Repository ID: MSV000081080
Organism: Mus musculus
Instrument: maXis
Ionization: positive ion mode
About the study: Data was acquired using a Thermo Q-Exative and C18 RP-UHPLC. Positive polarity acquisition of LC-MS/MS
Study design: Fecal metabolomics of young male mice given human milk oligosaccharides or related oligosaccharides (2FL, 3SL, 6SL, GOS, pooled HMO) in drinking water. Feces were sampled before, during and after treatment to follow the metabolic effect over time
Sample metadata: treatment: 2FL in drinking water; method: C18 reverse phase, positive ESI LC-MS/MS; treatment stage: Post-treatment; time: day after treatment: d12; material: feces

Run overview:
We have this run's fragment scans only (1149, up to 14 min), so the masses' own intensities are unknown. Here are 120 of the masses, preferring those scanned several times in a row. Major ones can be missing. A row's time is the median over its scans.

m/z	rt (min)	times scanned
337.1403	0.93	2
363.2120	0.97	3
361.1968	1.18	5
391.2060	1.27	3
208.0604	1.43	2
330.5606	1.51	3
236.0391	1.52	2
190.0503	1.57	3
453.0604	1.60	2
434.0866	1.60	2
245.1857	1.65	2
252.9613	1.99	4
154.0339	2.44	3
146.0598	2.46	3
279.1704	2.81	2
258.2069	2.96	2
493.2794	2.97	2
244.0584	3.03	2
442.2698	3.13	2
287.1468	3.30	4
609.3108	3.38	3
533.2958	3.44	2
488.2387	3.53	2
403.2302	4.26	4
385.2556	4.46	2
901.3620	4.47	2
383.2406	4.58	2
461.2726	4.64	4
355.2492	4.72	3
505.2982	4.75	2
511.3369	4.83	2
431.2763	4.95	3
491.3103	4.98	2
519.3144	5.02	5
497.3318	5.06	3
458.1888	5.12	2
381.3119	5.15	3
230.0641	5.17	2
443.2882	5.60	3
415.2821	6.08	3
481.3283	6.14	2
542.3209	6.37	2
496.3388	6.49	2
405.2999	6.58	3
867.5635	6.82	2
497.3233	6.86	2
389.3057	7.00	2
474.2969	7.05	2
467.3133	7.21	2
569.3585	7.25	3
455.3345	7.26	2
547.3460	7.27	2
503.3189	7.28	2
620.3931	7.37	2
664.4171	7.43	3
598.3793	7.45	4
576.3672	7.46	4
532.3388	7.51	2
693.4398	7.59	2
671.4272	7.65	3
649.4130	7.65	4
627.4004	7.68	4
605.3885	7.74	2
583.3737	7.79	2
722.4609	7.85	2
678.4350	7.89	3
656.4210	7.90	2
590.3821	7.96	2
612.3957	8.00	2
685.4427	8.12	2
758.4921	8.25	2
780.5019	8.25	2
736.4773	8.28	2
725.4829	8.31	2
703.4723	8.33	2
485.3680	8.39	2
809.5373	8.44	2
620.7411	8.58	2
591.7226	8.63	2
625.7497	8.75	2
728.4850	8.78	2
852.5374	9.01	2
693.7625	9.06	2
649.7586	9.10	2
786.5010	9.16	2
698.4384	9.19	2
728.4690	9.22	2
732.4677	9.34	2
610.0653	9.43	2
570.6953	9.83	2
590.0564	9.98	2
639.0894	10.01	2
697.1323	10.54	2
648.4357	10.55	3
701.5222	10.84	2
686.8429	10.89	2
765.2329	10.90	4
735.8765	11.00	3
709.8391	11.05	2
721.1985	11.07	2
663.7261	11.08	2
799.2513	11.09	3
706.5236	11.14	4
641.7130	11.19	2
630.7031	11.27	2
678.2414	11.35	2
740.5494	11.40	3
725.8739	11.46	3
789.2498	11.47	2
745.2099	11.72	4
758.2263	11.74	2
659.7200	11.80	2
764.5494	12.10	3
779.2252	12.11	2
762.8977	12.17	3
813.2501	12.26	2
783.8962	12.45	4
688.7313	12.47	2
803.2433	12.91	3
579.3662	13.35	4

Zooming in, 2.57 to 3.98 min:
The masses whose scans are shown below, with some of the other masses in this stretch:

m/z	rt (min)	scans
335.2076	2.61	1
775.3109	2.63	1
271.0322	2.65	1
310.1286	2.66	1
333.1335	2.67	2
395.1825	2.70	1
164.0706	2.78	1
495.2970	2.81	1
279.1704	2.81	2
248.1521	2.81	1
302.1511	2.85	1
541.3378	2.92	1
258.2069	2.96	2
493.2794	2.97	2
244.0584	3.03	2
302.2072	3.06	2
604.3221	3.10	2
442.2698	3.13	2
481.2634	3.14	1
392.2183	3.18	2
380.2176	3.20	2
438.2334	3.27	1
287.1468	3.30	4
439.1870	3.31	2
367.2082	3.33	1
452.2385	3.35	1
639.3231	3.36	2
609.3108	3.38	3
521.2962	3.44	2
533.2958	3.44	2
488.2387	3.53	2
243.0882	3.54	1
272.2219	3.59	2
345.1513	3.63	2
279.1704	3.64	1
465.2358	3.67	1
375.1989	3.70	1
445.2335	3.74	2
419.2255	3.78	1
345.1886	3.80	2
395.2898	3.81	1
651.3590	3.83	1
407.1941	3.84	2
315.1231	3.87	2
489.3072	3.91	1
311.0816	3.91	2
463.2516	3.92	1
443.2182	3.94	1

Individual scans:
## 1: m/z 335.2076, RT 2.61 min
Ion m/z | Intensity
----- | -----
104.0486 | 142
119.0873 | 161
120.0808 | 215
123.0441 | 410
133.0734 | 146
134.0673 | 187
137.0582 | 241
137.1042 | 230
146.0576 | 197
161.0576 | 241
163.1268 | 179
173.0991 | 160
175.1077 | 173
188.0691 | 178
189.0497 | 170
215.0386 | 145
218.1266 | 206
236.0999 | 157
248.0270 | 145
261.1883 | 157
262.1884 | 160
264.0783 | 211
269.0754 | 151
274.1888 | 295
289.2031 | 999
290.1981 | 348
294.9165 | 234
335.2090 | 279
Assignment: Ranked ion formulas (unconfirmed): C17H27N4O3+ 0.38. Low-mass fragments fit 120.0808 C8H10N+, 104.0486 C7H6N+.

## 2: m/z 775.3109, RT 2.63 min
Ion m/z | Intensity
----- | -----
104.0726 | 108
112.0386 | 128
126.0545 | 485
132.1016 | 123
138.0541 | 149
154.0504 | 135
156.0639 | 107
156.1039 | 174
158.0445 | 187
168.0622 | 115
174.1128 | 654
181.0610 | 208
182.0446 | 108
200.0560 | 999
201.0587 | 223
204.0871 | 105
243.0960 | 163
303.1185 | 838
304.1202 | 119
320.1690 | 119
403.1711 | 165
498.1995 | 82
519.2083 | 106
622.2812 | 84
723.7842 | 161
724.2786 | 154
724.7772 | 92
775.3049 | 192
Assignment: Low-mass fragments fit 174.1128 C8H16NO3+, 154.0504 C7H8NO3+, 112.0386 C5H6NO2+.

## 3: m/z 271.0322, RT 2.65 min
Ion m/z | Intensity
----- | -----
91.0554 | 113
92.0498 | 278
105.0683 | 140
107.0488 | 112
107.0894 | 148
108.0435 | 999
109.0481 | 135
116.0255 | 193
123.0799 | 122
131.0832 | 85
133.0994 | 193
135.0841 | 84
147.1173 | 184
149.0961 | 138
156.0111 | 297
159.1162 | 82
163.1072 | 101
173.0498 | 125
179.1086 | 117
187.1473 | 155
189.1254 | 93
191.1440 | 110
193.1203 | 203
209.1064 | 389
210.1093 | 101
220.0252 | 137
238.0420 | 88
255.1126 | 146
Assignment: Low-mass fragments fit 92.0498 C6H6N+.

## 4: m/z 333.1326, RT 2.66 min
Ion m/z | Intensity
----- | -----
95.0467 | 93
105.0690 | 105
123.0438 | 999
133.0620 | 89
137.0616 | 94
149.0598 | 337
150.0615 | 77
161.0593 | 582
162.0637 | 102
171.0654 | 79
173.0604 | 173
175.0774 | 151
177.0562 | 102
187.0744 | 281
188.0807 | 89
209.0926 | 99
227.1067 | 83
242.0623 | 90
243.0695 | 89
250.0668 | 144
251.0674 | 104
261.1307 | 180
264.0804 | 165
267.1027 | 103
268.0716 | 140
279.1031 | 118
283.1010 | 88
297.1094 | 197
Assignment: Ion formula probably C18H21O6+. Confidence 0.69.
Peaks:
105.0690: C8H9+
123.0438: C7H7O2+
149.0598: C9H9O2+ (C9H12O4 lost)
161.0593: C10H9O2+ (C8H12O4 lost)
171.0654: C8H11O4+ (C10H10O2 lost)
173.0604: C11H9O2+ (C7H12O4 lost)
187.0744: C12H11O2+ (C6H10O4 lost)
227.1067: C15H15O2+ (C3H6O4 lost)
267.1027: C17H15O3+
268.0716: C16H12O4+•
279.1031: C18H15O3+ (3 H2O lost)

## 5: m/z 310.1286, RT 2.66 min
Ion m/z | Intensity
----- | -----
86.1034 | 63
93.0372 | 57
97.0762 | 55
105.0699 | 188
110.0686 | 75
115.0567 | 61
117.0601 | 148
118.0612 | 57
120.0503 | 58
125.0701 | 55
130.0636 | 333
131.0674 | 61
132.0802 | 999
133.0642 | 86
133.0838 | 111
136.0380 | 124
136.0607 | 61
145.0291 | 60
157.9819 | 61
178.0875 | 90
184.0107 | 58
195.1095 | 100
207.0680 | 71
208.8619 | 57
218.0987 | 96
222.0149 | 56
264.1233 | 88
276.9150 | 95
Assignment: Ion formula probably C15H20NO6+. Confidence 0.52.
Peaks:
105.0699: C8H9+
132.0802: C9H10N+ (C6H10O6 lost)
133.0642: C9H9O+ (C6H11NO5 lost)
136.0607: C4H10NO4+ (C11H10O2 lost)
145.0291: C9H5O2+ (C6H15NO4 lost)
264.1233: C14H18NO4+ (CH2O2 lost)

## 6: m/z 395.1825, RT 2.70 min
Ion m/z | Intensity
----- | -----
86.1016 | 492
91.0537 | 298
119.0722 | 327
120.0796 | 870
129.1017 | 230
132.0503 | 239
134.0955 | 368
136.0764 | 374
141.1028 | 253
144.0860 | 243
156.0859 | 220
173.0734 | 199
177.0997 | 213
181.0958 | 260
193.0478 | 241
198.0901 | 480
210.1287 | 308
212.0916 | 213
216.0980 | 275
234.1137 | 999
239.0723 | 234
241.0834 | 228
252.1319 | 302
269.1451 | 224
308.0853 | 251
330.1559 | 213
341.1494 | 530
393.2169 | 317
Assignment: Losses from the precursor: 3 H2O to 341.1494. Low-mass fragments fit 141.1028 C7H13N2O+, 136.0764 C8H10NO+, 134.0955 C9H12N+, 91.0537 C7H7+.

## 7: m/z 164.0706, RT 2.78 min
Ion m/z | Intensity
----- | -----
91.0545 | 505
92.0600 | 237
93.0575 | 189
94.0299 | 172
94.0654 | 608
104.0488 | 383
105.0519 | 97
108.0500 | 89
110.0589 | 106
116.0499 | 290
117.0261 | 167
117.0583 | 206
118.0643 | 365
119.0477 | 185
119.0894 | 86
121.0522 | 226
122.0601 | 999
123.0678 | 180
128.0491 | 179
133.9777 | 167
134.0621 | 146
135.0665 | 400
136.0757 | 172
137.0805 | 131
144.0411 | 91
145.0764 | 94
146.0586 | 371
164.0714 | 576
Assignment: The ion is C9H10NO2+. Confidence 1.00.
Peaks:
91.0545: C7H7+ (C2H3NO2 lost)
93.0575: C6H7N+•
94.0654: C6H8N+ (C3H2O2 lost)
104.0488: C7H6N+ (C2H4O2 lost)
110.0589: C6H8NO+ (C3H2O lost)
116.0499: C8H6N+ (CH4O2 lost)
118.0643: C8H8N+ (CH2O2 lost)
121.0522: C7H7NO+•
122.0601: C7H8NO+ (C2H2O lost)
123.0678: C7H9NO+•
128.0491: C9H6N+ (2 H2O lost)
136.0757: C8H10NO+ (CO lost)
164.0714: C9H10NO2+ (precursor)

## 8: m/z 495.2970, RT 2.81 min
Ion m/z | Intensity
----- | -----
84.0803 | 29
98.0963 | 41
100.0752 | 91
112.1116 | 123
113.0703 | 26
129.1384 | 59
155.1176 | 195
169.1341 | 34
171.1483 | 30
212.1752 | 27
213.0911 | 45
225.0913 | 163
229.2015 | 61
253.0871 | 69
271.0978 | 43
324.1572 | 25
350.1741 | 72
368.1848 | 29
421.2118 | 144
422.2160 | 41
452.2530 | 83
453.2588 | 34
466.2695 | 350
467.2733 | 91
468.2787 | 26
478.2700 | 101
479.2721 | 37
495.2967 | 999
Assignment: C28H39N4O4+; most likely C28H38N4O4 as [M+H]+. No structure assigned. Confidence 0.75.
Candidates for C28H38N4O4 [M+H]+, with the chance of each:
O=C1CC2NCCCNCCCCN(CCCN1)C(=O)CCc1ccc(O)c(c1)Oc1ccc2cc1 (in silico), p=17%
other, p=83%
Peaks:
84.0803: C5H10N+
98.0963: C6H12N+
100.0752: C5H10NO+
112.1116: C7H14N+
113.0703: C5H9N2O+
129.1384: C7H17N2+
155.1176: C8H15N2O+
169.1341: C9H17N2O+
171.1483: C9H19N2O+
212.1752: C11H22N3O+
213.0911: C14H13O2+
225.0913: C15H13O2+
229.2015: C11H25N4O+
253.0871: C16H13O3+
350.1741: C22H24NO3+ (C6H15N3O lost)
368.1848: C22H26NO4+ (C6H13N3 lost)
421.2118: C25H29N2O4+ (C3H10N2 lost)
452.2530: C26H34N3O4+ (C2H5N lost)
466.2695: C27H36N3O4+ (CH3N lost)
478.2700: C28H36N3O4+ (NH3 lost)
495.2967: C28H39N4O4+ (precursor)

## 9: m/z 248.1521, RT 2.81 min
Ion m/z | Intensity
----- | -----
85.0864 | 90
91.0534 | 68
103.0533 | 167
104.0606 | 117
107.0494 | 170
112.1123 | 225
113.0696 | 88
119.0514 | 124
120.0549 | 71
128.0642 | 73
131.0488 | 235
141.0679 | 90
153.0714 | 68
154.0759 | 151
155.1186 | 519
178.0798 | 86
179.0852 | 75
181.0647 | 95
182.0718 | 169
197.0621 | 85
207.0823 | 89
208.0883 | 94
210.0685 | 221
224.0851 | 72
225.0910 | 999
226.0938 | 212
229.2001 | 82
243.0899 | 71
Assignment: Low-mass fragments fit 155.1186 C8H15N2O+, 112.1123 C7H14N+.

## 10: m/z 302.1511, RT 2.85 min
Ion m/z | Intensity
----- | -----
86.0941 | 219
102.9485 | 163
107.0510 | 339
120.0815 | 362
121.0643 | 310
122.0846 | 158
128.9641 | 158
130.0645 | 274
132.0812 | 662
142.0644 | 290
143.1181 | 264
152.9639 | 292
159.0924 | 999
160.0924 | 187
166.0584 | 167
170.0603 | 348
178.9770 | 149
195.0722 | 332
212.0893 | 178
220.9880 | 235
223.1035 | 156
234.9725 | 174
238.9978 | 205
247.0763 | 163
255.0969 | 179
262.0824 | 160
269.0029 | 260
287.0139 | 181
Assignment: Ranked ion formulas (unconfirmed): C16H20N3O3+ 0.09. Low-mass fragments fit 143.1181 C7H15N2O+, 142.0644 C10H8N+, 132.0812 C9H10N+, 130.0645 C9H8N+, 120.0815 C8H10N+.

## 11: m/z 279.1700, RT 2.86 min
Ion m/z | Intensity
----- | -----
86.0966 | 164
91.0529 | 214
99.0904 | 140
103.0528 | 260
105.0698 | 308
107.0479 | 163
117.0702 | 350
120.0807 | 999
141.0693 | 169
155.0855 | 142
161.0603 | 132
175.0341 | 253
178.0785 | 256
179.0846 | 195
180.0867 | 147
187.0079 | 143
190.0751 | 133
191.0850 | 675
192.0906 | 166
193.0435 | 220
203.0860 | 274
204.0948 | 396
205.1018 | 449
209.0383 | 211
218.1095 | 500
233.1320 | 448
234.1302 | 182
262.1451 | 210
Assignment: Ion formula probably C15H23N2O3+.

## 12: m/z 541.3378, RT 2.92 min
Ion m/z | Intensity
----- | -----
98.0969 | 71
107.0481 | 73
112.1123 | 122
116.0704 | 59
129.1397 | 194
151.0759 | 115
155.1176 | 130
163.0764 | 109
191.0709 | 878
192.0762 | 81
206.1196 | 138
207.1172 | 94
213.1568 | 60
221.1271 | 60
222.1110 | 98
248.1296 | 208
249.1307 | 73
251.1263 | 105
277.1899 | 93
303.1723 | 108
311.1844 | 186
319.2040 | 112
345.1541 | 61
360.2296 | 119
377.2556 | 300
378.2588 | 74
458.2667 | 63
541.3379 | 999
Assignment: C30H45N4O5+; most likely C30H44N4O5 as [M+H]+. No structure assigned. Confidence 0.75.
Peaks:
98.0969: C6H12N+
107.0481: C7H7O+
112.1123: C7H14N+
116.0704: C5H10NO2+
151.0759: C9H11O2+
155.1176: C8H15N2O+
191.0709: C11H11O3+
207.1172: C16H15+
221.1271: C12H17N2O2+
248.1296: C17H16N2+•
277.1899: C16H25N2O2+
345.1541: C17H21N4O4+ (C13H24O lost)
377.2556: C20H33N4O3+ (C10H12O2 lost)
541.3379: C30H45N4O5+ (precursor)

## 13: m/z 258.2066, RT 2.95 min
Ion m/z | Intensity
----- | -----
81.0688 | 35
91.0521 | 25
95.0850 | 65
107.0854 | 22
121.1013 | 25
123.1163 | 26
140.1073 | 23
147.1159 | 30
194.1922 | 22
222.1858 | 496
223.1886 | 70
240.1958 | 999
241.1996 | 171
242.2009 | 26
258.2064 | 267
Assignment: C14H28NO3+; most likely C14H27NO3 as [M+H]+. No structure assigned. Confidence 0.92.
Candidates for C14H27NO3 [M+H]+, with the chance of each:
CC1NC(CCCCCCCC(=O)O)CCC1O, p=21%
other, p=79%
Peaks:
95.0850: C7H11+ (C7H17NO3 lost)
222.1858: C14H24NO+ (2 H2O lost)
240.1958: C14H26NO2+ (H2O lost)
258.2064: C14H28NO3+ (precursor)

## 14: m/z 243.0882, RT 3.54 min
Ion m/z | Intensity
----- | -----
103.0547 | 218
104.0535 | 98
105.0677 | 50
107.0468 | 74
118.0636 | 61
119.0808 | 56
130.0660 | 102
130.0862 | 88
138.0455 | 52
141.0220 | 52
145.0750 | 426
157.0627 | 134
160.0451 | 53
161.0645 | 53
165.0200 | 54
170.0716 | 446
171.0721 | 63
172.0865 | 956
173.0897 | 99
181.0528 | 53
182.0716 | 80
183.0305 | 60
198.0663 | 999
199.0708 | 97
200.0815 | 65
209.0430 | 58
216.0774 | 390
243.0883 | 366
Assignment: C12H10N4O2, [M+H]+: lumichrome or an isomer (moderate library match). O=c1[nH]c(=O)[nH]c2nc3cc(C)c(C)cc3nc12. Compound class: Pteridines and derivatives.
Peaks:
103.0547: C8H7+ (C4H4N4O2 lost)
130.0660: C9H8N+ (C3H3N3O2 lost)
145.0750: C9H9N2+ (C3H2N2O2 lost)
157.0627: C9H7N3+•
170.0716: C10H8N3+ (C2H3NO2 lost)
172.0865: C10H10N3+ (C2HNO2 lost)
198.0663: C11H8N3O+ (CH3NO lost)
200.0815: C11H10N3O+ (HNCO lost)
216.0774: C11H10N3O2+ (HCN lost)
243.0883: C12H11N4O2+ (precursor)

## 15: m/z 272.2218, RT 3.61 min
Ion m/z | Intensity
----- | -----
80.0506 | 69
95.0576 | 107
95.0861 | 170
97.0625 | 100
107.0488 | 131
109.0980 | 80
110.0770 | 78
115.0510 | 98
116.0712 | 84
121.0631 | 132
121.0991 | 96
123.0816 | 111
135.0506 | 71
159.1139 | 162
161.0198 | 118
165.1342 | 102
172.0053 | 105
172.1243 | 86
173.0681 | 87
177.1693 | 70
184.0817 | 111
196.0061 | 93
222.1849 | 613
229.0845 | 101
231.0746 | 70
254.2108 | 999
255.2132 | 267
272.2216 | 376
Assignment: The ion is C15H30NO3+. Confidence 0.97.
Peaks:
95.0861: C7H11+ (C8H19NO3 lost)
107.0488: C7H7O+
116.0712: C5H10NO2+ (C10H20O lost)
222.1849: C14H24NO+
254.2108: C15H28NO2+ (H2O lost)
272.2216: C15H30NO3+ (precursor)

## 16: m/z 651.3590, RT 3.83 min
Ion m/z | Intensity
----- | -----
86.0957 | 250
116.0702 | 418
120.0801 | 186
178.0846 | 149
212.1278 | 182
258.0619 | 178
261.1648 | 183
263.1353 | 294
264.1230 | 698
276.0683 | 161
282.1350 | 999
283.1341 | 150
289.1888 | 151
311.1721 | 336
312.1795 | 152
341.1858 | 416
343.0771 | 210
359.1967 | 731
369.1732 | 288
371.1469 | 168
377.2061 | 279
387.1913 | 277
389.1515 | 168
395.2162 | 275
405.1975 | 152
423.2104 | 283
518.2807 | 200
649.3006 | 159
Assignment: C32H51N4O10+; most likely C32H50N4O10 as [M+H]+. No structure assigned. Confidence 0.92. Class: Carboxylic acids and derivatives.
Peaks:
86.0957: C5H12N+
116.0702: C5H10NO2+
120.0801: C8H10N+
178.0846: C8H10N4O+•
212.1278: C11H18NO3+
258.0619: C10H12NO7+
261.1648: C20H21+
263.1353: C9H19N4O5+
264.1230: C14H18NO4+
276.0683: C5H14N3O10+
282.1350: C14H20NO5+
283.1341: C18H19O3+
311.1721: C14H23N4O4+
312.1795: C16H26NO5+
341.1858: C20H25N2O3+
359.1967: C20H27N2O4+
377.2061: C20H29N2O5+
387.1913: C21H27N2O5+
395.2162: C20H31N2O6+
405.1975: C16H29N4O8+
518.2807: C24H42N2O10+•

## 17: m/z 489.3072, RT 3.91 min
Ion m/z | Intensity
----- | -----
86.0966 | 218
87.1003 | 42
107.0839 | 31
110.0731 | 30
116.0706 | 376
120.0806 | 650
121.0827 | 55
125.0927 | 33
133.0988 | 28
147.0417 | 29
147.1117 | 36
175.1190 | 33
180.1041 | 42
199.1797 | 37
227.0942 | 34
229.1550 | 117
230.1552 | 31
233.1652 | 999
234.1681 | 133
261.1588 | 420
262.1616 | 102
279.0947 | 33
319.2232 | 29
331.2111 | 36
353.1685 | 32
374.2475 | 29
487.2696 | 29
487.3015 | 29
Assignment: C26H41N4O5+; most likely C26H40N4O5 as [M+H]+. No structure assigned. Confidence 0.97.
Peaks:
86.0966: C5H12N+
116.0706: C5H10NO2+
120.0806: C8H10N+
229.1550: C11H21N2O3+
233.1652: C14H21N2O+
261.1588: C15H21N2O2+

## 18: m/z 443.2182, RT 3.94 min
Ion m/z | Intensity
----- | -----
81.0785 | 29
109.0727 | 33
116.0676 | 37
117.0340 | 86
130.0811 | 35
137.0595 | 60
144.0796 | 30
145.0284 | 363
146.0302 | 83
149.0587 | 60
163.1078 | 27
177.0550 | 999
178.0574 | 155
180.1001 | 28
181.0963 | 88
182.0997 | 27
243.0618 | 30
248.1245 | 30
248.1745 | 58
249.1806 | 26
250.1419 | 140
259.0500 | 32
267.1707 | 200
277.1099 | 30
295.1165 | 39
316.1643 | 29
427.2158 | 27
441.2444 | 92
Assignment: The ion is C24H31N2O6+. Confidence 0.95. Class: Cinnamic acids and derivatives.
Peaks:
117.0340: C8H5O+
137.0595: C8H9O2+
145.0284: C9H5O2+
149.0587: C9H9O2+
177.0550: C10H9O3+
181.0963: C9H13N2O2+
250.1419: C14H20NO3+ (C10H11NO3 lost)
267.1707: C14H23N2O3+ (C10H8O3 lost)

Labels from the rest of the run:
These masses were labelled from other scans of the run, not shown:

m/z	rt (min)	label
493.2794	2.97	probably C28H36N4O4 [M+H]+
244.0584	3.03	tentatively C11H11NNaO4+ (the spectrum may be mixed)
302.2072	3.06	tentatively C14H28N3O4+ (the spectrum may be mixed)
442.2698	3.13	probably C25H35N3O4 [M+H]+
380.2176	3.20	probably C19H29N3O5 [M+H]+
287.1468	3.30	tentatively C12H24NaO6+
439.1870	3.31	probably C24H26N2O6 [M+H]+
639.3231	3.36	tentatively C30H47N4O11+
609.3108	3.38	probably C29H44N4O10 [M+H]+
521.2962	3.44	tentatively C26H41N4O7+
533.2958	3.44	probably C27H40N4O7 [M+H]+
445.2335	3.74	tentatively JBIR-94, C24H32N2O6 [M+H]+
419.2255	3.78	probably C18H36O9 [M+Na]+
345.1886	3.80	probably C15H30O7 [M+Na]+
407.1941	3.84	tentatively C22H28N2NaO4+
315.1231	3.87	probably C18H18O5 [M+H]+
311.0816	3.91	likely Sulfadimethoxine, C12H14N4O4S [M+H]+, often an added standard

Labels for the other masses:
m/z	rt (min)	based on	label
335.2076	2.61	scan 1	unknown
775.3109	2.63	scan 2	unknown
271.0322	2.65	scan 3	unknown
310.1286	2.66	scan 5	tentatively C15H20NO6+
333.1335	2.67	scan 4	tentatively C18H21O6+
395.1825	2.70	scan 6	unknown
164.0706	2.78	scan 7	C9H10NO2+
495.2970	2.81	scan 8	probably C28H38N4O4 [M+H]+
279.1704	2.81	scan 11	tentatively C15H23N2O3+
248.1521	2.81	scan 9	unknown
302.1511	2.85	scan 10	unknown
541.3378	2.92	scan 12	probably C30H44N4O5 [M+H]+
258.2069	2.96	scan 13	probably C14H27NO3 [M+H]+
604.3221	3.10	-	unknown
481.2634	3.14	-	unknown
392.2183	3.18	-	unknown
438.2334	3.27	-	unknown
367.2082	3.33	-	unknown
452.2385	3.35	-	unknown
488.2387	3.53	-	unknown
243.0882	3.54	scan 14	tentatively lumichrome or an isomer, C12H10N4O2 [M+H]+
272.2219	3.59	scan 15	C15H30NO3+
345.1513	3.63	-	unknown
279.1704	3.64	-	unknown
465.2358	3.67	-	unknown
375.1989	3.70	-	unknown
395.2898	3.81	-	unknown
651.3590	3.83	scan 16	probably C32H50N4O10 [M+H]+
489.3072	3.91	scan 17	probably C26H40N4O5 [M+H]+
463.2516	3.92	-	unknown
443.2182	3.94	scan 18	C24H31N2O6+